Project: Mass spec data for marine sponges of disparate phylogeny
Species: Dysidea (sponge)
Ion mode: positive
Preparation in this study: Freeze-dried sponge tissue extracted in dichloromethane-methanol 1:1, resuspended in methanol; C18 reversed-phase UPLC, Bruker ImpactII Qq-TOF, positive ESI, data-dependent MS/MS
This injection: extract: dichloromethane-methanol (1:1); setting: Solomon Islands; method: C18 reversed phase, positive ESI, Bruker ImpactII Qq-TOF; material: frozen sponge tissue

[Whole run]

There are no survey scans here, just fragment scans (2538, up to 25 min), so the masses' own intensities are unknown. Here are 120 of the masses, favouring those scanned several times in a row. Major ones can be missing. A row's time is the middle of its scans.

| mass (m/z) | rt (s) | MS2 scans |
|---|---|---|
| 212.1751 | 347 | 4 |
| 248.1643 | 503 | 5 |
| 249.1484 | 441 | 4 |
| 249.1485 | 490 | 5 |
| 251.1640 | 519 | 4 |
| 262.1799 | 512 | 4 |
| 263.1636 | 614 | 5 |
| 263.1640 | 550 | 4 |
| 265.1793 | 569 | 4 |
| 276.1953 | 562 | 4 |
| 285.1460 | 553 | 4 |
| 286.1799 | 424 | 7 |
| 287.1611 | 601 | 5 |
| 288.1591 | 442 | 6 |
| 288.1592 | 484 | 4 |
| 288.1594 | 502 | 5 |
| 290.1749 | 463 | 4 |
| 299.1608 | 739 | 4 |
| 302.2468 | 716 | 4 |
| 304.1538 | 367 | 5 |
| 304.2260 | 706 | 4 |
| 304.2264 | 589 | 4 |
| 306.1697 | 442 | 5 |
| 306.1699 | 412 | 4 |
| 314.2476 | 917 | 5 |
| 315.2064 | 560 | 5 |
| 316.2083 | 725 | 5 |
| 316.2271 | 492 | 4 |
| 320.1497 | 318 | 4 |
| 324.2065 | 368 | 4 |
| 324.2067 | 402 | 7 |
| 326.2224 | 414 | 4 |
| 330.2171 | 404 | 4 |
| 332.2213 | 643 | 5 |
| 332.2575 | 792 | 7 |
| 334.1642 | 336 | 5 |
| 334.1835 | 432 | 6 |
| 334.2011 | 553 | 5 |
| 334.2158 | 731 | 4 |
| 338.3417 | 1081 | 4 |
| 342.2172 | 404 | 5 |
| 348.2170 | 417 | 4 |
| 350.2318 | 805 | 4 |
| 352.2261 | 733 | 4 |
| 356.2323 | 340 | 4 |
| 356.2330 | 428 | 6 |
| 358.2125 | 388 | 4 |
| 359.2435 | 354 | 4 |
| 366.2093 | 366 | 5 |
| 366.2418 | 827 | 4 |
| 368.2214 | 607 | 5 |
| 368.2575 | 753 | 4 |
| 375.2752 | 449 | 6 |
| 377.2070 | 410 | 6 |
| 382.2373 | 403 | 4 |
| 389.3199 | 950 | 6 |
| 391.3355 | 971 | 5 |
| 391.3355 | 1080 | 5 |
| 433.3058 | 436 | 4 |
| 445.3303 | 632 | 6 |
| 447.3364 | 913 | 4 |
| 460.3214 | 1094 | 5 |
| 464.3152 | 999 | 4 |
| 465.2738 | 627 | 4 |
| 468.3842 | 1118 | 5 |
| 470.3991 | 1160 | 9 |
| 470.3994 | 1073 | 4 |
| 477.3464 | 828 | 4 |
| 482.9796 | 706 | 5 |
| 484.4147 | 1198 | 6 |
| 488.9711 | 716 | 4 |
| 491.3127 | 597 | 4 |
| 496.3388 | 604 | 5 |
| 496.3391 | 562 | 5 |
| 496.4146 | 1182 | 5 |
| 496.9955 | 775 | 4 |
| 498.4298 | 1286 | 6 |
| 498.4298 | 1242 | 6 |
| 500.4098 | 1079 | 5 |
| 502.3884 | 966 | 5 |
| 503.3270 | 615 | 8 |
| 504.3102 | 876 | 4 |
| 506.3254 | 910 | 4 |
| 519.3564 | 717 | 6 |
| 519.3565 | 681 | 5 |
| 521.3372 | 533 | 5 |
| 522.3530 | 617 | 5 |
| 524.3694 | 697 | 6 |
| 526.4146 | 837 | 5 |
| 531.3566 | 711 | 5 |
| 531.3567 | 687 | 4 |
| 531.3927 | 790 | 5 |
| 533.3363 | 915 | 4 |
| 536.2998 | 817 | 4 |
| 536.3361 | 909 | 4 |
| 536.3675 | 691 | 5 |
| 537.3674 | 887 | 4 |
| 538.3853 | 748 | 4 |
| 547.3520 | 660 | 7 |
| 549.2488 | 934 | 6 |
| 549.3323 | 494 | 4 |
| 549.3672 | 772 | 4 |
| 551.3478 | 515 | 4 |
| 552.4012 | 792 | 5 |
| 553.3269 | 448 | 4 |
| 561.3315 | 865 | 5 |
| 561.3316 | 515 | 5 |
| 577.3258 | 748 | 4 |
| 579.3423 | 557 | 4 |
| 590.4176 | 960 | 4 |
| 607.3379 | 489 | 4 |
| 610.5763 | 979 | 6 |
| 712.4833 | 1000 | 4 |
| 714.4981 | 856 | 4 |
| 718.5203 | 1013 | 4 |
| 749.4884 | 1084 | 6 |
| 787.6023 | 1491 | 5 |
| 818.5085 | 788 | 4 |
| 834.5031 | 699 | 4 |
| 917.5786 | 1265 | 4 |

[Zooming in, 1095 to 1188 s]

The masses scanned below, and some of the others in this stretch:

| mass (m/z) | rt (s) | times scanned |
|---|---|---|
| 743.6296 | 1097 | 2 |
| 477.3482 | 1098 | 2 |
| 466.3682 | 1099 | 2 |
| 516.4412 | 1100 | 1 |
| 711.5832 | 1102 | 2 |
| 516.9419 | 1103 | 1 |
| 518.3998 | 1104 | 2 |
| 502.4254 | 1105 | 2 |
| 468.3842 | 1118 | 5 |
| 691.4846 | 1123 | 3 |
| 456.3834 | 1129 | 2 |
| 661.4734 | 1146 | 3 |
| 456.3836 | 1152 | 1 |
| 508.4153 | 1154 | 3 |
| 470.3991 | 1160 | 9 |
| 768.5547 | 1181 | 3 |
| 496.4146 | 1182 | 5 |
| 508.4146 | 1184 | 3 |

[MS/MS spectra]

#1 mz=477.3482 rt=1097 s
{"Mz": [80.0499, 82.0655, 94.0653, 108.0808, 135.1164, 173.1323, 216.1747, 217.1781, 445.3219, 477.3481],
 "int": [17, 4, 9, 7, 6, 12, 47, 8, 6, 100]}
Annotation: Tentative formulas, best first: C31H45N2O2+, score 0.14. Losses from the precursor: CH4O to 445.3219. Fragments with one fitting formula: 173.1323 C13H17+, 108.0808 C7H10N+, 94.0653 C6H8N+, 82.0655 C5H8N+, 80.0499 C5H6N+.

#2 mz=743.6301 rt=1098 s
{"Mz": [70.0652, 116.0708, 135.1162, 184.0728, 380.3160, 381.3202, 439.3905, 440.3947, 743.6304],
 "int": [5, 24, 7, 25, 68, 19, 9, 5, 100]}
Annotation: Fragments with one fitting formula: 116.0708 C5H10NO2+, 70.0652 C4H8N+.

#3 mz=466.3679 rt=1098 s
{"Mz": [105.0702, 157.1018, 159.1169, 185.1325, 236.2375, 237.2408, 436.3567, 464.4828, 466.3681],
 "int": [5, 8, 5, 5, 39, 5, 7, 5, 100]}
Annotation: Tentative formulas, best first: C31H48NO2+, score 0.71. Assuming C31H48NO2+: peaks explained: 436.3567 C30H46NO+, 236.2375 C16H30N+, 185.1325 C14H17+, 159.1169 C12H15+, 157.1018 C12H13+, 105.0702 C8H9+. Losses from the precursor: CH2O to 436.3567.

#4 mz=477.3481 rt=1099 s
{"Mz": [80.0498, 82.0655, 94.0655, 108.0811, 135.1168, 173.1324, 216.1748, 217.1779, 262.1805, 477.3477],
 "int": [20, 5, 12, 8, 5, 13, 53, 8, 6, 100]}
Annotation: Tentative formulas, best first: C31H45N2O2+, score 0.20. Fragments with one fitting formula: 173.1324 C13H17+, 108.0811 C7H10N+, 94.0655 C6H8N+, 82.0655 C5H8N+, 80.0498 C5H6N+.

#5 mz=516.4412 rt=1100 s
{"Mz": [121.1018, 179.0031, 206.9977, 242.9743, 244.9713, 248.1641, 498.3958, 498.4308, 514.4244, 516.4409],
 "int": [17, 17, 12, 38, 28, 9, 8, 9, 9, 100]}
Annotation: Losses from the precursor: H2O to 498.4308.

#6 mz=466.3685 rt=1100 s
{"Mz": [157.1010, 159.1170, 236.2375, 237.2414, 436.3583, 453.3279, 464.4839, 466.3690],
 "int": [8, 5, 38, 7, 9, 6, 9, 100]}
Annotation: Tentative formulas, best first: C31H48NO2+, score 0.40. Losses from the precursor: CH2O to 436.3583. Fragments with one fitting formula: 159.1170 C12H15+, 157.1010 C12H13+.

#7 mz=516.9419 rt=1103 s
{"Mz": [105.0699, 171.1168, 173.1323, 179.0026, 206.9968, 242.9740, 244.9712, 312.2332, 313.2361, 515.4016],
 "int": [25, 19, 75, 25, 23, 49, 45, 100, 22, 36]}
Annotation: Fragments with one fitting formula: 173.1323 C13H17+, 171.1168 C13H15+, 105.0699 C8H9+.

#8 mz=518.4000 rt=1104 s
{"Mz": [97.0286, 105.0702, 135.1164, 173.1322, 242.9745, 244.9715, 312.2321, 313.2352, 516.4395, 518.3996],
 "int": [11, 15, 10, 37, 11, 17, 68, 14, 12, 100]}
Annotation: Fragments with one fitting formula: 173.1322 C13H17+, 105.0702 C8H9+, 97.0286 C5H5O2+.

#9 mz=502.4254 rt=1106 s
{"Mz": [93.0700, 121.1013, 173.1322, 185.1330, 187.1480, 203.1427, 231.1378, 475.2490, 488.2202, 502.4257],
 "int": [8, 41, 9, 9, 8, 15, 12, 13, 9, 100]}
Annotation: Fragments with one fitting formula: 173.1322 C13H17+, 93.0700 C7H9+.

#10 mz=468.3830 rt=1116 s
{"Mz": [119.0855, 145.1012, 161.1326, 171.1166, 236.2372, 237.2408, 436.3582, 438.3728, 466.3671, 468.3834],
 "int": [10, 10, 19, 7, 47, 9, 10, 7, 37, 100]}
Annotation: Tentative composition C31H50NO2+. This ion alone may not settle the call. Confidence 0.71.
Annotated peaks: 119.0855: C9H11+; 145.1012: C11H13+; 161.1326: C12H17+; 171.1166: C13H15+; 236.2372: C16H30N+; 436.3582: C30H46NO+ loss of CH4O; 438.3728: C30H48NO+ loss of CH2O; 468.3834: C31H50NO2+ precursor

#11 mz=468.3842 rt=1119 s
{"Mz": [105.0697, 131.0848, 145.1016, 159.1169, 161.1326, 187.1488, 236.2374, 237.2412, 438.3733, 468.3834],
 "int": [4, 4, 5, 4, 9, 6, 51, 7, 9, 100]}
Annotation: Tentative formulas, best first: C31H50NO2+, score 0.37. Losses from the precursor: CH2O to 438.3733. Fragments with one fitting formula: 161.1326 C12H17+, 159.1169 C12H15+, 145.1016 C11H13+, 131.0848 C10H11+, 105.0697 C8H9+.

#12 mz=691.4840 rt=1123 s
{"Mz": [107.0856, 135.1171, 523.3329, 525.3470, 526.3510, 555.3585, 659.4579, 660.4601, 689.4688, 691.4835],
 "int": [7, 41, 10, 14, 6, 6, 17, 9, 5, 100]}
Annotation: Losses from the precursor: CH4O to 659.4579. Fragments with one fitting formula: 107.0856 C8H11+.

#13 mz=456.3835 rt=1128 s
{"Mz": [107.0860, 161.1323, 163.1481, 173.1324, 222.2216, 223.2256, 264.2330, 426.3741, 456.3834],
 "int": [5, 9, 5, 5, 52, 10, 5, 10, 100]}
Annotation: Formula C30H49NO2 ([M+H]+), rings plus double bonds: 7. No structure assigned.
Annotated peaks: 107.0860: C8H11+; 161.1323: C12H17+; 163.1481: C12H19+; 173.1324: C13H17+; 222.2216: C15H28N+; 264.2330: C17H30NO+ loss of C13H20O; 426.3741: C29H48NO+ loss of CH2O; 456.3834: C30H50NO2+ precursor

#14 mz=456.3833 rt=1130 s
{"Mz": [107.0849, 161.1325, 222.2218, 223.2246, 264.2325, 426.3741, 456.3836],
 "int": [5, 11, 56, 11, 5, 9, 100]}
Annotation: Best formula C30H49NO2 as [M+H]+; not identified further.
Annotated peaks: 107.0849: C8H11+; 161.1325: C12H17+; 222.2218: C15H28N+; 264.2325: C17H30NO+ loss of C13H20O; 426.3741: C29H48NO+ loss of CH2O; 456.3836: C30H50NO2+ precursor

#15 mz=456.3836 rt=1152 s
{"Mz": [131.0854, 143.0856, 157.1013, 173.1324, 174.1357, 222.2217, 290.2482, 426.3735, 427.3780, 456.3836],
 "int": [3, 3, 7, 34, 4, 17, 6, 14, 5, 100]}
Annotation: Formula only (level 4): C30H49NO2, [M+H]+.
Annotated peaks: 131.0854: C10H11+; 143.0856: C11H11+; 157.1013: C12H13+; 173.1324: C13H17+; 222.2217: C15H28N+; 290.2482: C19H32NO+ loss of C11H18O; 426.3735: C29H48NO+ loss of CH2O; 456.3836: C30H50NO2+ precursor

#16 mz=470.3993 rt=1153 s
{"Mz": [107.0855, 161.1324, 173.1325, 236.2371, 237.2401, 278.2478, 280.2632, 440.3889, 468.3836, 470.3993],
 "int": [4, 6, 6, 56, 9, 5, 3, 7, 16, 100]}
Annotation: Ion C31H52NO2+; neutral C31H51NO2, RDBE 7; structure open.
Annotated peaks: 107.0855: C8H11+; 161.1324: C12H17+; 173.1325: C13H17+; 236.2371: C16H30N+; 278.2478: C18H32NO+ loss of C13H20O; 280.2632: C18H34NO+ loss of C13H18O; 440.3889: C30H50NO+ loss of CH2O; 470.3993: C31H52NO2+ precursor

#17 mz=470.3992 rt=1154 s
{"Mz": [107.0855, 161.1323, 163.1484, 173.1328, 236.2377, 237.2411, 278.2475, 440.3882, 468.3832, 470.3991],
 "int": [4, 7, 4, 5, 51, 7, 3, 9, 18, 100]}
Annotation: Formula C31H51NO2 ([M+H]+), rings plus double bonds: 7. No structure assigned.
Annotated peaks: 107.0855: C8H11+; 161.1323: C12H17+; 163.1484: C12H19+; 173.1328: C13H17+; 236.2377: C16H30N+; 278.2475: C18H32NO+ loss of C13H20O; 440.3882: C30H50NO+ loss of CH2O; 470.3991: C31H52NO2+ precursor

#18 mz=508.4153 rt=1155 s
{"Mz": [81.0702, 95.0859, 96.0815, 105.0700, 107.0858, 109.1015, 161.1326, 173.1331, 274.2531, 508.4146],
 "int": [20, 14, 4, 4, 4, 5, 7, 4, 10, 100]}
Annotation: Tentative formulas, best first: C34H54NO2+, score 0.66. Assuming C34H54NO2+: assigned product ions: 274.2531 C19H32N+, 173.1331 C13H17+, 161.1326 C12H17+, 109.1015 C8H13+, 107.0858 C8H11+, 105.0700 C8H9+, 96.0815 C6H10N+, 95.0859 C7H11+, 81.0702 C6H9+.

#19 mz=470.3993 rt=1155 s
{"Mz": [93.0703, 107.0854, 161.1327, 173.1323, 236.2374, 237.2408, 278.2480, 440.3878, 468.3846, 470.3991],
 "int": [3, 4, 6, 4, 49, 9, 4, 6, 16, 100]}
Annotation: C31H52NO2+ fits the precursor's mass; [M+H]+ of C31H51NO2. Structure not assigned.
Annotated peaks: 93.0703: C7H9+; 107.0854: C8H11+; 161.1327: C12H17+; 173.1323: C13H17+; 236.2374: C16H30N+; 278.2480: C18H32NO+ loss of C13H20O; 440.3878: C30H50NO+ loss of CH2O; 470.3991: C31H52NO2+ precursor

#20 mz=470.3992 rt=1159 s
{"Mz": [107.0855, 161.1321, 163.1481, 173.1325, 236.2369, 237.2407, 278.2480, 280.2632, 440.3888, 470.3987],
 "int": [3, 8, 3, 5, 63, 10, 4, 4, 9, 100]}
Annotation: Tentative formulas, best first: C31H52NO2+, score 0.85. If right, neutral C31H51NO2, [M+H]+. Assuming C31H52NO2+: peaks explained: 440.3888 C30H50NO+, 280.2632 C18H34NO+, 278.2480 C18H32NO+, 236.2369 C16H30N+, 173.1325 C13H17+, 163.1481 C12H19+, 161.1321 C12H17+, 107.0855 C8H11+. Losses from the precursor: CH2O to 440.3888.

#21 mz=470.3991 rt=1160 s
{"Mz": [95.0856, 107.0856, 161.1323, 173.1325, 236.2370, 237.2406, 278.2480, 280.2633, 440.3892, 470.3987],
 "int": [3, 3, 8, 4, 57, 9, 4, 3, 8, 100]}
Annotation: Tentative formulas, best first: C31H52NO2+, score 0.79. If right, neutral C31H51NO2, [M+H]+. Assuming C31H52NO2+: assigned product ions: 440.3892 C30H50NO+, 280.2633 C18H34NO+, 278.2480 C18H32NO+, 236.2370 C16H30N+, 173.1325 C13H17+, 161.1323 C12H17+, 107.0856 C8H11+, 95.0856 C7H11+. Losses from the precursor: CH2O to 440.3892.

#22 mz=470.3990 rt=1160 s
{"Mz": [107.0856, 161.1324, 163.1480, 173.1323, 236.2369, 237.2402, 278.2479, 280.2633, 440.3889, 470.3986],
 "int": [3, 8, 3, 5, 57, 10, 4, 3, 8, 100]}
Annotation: Tentative formulas, best first: C31H52NO2+, score 0.78. If right, neutral C31H51NO2, [M+H]+. Assuming C31H52NO2+: fragment formulas: 440.3889 C30H50NO+, 280.2633 C18H34NO+, 278.2479 C18H32NO+, 236.2369 C16H30N+, 173.1323 C13H17+, 163.1480 C12H19+, 161.1324 C12H17+, 107.0856 C8H11+. Losses from the precursor: CH2O to 440.3889.

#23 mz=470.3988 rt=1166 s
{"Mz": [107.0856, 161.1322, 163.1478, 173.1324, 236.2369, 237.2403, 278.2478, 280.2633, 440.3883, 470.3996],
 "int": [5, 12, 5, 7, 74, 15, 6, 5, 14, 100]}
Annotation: Tentative formulas, best first: C31H52NO2+, score 0.80. If right, neutral C31H51NO2, [M+H]+. Assuming C31H52NO2+: fragments: 440.3883 C30H50NO+, 280.2633 C18H34NO+, 278.2478 C18H32NO+, 236.2369 C16H30N+, 173.1324 C13H17+, 163.1478 C12H19+, 161.1322 C12H17+, 107.0856 C8H11+. Losses from the precursor: CH2O to 440.3883.

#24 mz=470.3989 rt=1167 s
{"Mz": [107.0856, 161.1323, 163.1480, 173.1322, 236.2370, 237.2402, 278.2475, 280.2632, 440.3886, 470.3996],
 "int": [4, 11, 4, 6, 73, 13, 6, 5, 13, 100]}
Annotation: Tentative formulas, best first: C31H52NO2+, score 0.82. If right, neutral C31H51NO2, [M+H]+. Assuming C31H52NO2+: peaks explained: 440.3886 C30H50NO+, 280.2632 C18H34NO+, 278.2475 C18H32NO+, 236.2370 C16H30N+, 173.1322 C13H17+, 163.1480 C12H19+, 161.1323 C12H17+, 107.0856 C8H11+. Losses from the precursor: CH2O to 440.3886.

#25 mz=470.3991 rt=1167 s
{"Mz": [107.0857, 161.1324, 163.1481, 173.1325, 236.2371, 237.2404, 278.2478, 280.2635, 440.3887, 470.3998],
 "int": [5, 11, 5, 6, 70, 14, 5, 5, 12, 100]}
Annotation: C31H52NO2+ fits the precursor's mass; [M+H]+ of C31H51NO2. Structure not assigned.
Annotated peaks: 107.0857: C8H11+; 161.1324: C12H17+; 163.1481: C12H19+; 173.1325: C13H17+; 236.2371: C16H30N+; 278.2478: C18H32NO+ loss of C13H20O; 280.2635: C18H34NO+ loss of C13H18O; 440.3887: C30H50NO+ loss of CH2O; 470.3998: C31H52NO2+ precursor

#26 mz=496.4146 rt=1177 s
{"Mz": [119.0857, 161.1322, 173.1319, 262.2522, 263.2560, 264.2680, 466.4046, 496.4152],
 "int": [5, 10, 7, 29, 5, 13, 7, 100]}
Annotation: Precursor ion composition C33H54NO2+; no structure assigned.
Annotated peaks: 119.0857: C9H11+; 161.1322: C12H17+; 173.1319: C13H17+; 262.2522: C18H32N+; 264.2680: C18H34N+; 466.4046: C32H52NO+ loss of CH2O; 496.4152: C33H54NO2+ precursor

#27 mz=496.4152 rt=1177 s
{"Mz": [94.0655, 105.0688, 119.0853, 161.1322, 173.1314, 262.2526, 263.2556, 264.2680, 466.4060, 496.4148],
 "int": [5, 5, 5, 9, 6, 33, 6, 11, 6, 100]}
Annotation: Losses from the precursor: CH2O to 466.4060. Fragments with one fitting formula: 173.1314 C13H17+, 161.1322 C12H17+, 119.0853 C9H11+, 94.0655 C6H8N+.

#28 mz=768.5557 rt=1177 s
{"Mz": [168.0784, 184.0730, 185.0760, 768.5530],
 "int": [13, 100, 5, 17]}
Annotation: Likely formula C43H78NO8P ([M+H]+, ion C43H79NO8P+). This scan alone may not settle the call. Confidence 0.74.
Annotated peaks: 168.0784: C5H15NO3P+; 184.0730: C5H15NO4P+; 768.5530: C43H79NO8P+ precursor

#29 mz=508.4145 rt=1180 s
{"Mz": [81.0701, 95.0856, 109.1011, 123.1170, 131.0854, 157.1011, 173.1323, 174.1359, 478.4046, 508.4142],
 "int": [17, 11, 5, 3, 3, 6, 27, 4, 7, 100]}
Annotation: Tentative formulas, best first: C34H54NO2+, score 0.88. Assuming C34H54NO2+: fragments: 478.4046 C33H52NO+, 173.1323 C13H17+, 157.1011 C12H13+, 131.0854 C10H11+, 123.1170 C9H15+, 109.1011 C8H13+, 95.0856 C7H11+, 81.0701 C6H9+. Losses from the precursor: CH2O to 478.4046.

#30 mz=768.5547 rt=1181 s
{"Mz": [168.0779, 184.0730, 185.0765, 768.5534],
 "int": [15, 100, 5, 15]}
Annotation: Likely formula C43H78NO8P ([M+H]+, ion C43H79NO8P+). Confidence 0.82.
Annotated peaks: 168.0779: C5H15NO3P+; 184.0730: C5H15NO4P+; 768.5534: C43H79NO8P+ precursor

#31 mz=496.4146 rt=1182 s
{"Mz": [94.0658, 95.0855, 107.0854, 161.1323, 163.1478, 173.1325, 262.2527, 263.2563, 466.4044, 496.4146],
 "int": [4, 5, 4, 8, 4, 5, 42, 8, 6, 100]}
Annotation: Tentative formulas, best first: C33H54NO2+, score 0.79. Assuming C33H54NO2+: peaks explained: 466.4044 C32H52NO+, 262.2527 C18H32N+, 173.1325 C13H17+, 163.1478 C12H19+, 161.1323 C12H17+, 107.0854 C8H11+, 95.0855 C7H11+, 94.0658 C6H8N+. Losses from the precursor: CH2O to 466.4044.

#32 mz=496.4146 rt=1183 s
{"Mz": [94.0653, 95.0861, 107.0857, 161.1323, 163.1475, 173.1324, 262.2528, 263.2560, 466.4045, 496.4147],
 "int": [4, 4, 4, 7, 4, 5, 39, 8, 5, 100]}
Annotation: Level 4: C33H54NO2+.
Annotated peaks: 94.0653: C6H8N+; 95.0861: C7H11+; 107.0857: C8H11+; 161.1323: C12H17+; 163.1475: C12H19+; 173.1324: C13H17+; 262.2528: C18H32N+; 466.4045: C32H52NO+ loss of CH2O; 496.4147: C33H54NO2+ precursor

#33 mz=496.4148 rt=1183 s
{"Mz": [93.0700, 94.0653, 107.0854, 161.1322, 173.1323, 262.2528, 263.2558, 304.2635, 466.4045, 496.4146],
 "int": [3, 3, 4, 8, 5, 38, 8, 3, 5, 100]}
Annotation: Tentative formulas, best first: C33H54NO2+, score 0.89. Assuming C33H54NO2+: fragment formulas: 466.4045 C32H52NO+, 304.2635 C20H34NO+, 262.2528 C18H32N+, 173.1323 C13H17+, 161.1322 C12H17+, 107.0854 C8H11+, 94.0653 C6H8N+, 93.0700 C7H9+. Losses from the precursor: CH2O to 466.4045.

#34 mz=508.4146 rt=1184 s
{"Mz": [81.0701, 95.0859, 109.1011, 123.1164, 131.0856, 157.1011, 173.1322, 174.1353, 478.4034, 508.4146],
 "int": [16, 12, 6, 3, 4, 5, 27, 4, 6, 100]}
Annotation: Formula only (level 4): ion C34H54NO2+; adduct uncertain.
Annotated peaks: 81.0701: C6H9+; 95.0859: C7H11+; 109.1011: C8H13+; 123.1164: C9H15+; 131.0856: C10H11+; 157.1011: C12H13+; 173.1322: C13H17+; 478.4034: C33H52NO+ loss of CH2O; 508.4146: C34H54NO2+ precursor

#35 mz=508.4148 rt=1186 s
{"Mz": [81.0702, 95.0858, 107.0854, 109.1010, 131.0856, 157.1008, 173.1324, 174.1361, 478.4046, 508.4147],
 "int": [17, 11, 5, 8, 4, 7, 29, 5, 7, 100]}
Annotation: The ion is best explained as C34H54NO2+.
Annotated peaks: 81.0702: C6H9+; 95.0858: C7H11+; 107.0854: C8H11+; 109.1010: C8H13+; 131.0856: C10H11+; 157.1008: C12H13+; 173.1324: C13H17+; 478.4046: C33H52NO+ loss of CH2O; 508.4147: C34H54NO2+ precursor

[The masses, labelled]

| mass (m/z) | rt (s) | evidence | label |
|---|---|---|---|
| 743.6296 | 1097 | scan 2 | unlabelled |
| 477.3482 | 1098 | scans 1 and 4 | unlabelled |
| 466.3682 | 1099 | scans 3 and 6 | unlabelled |
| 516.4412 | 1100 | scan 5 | unlabelled |
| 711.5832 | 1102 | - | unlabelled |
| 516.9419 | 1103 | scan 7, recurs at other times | unlabelled (perhaps background, or a peak's tail) |
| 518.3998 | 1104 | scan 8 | unlabelled |
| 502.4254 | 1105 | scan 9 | unlabelled |
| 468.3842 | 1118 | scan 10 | tentatively C31H50NO2+ |
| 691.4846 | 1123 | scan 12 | unlabelled |
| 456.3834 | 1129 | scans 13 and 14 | probably C30H49NO2 [M+H]+ |
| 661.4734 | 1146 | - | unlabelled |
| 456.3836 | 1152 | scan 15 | probably C30H49NO2 [M+H]+ |
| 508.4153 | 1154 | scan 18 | unlabelled |
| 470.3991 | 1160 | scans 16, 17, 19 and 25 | probably C31H51NO2 [M+H]+ |
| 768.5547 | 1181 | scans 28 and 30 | probably C43H78NO8P [M+H]+ |
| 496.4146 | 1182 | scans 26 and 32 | C33H54NO2+ |
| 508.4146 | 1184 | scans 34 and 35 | C34H54NO2+ |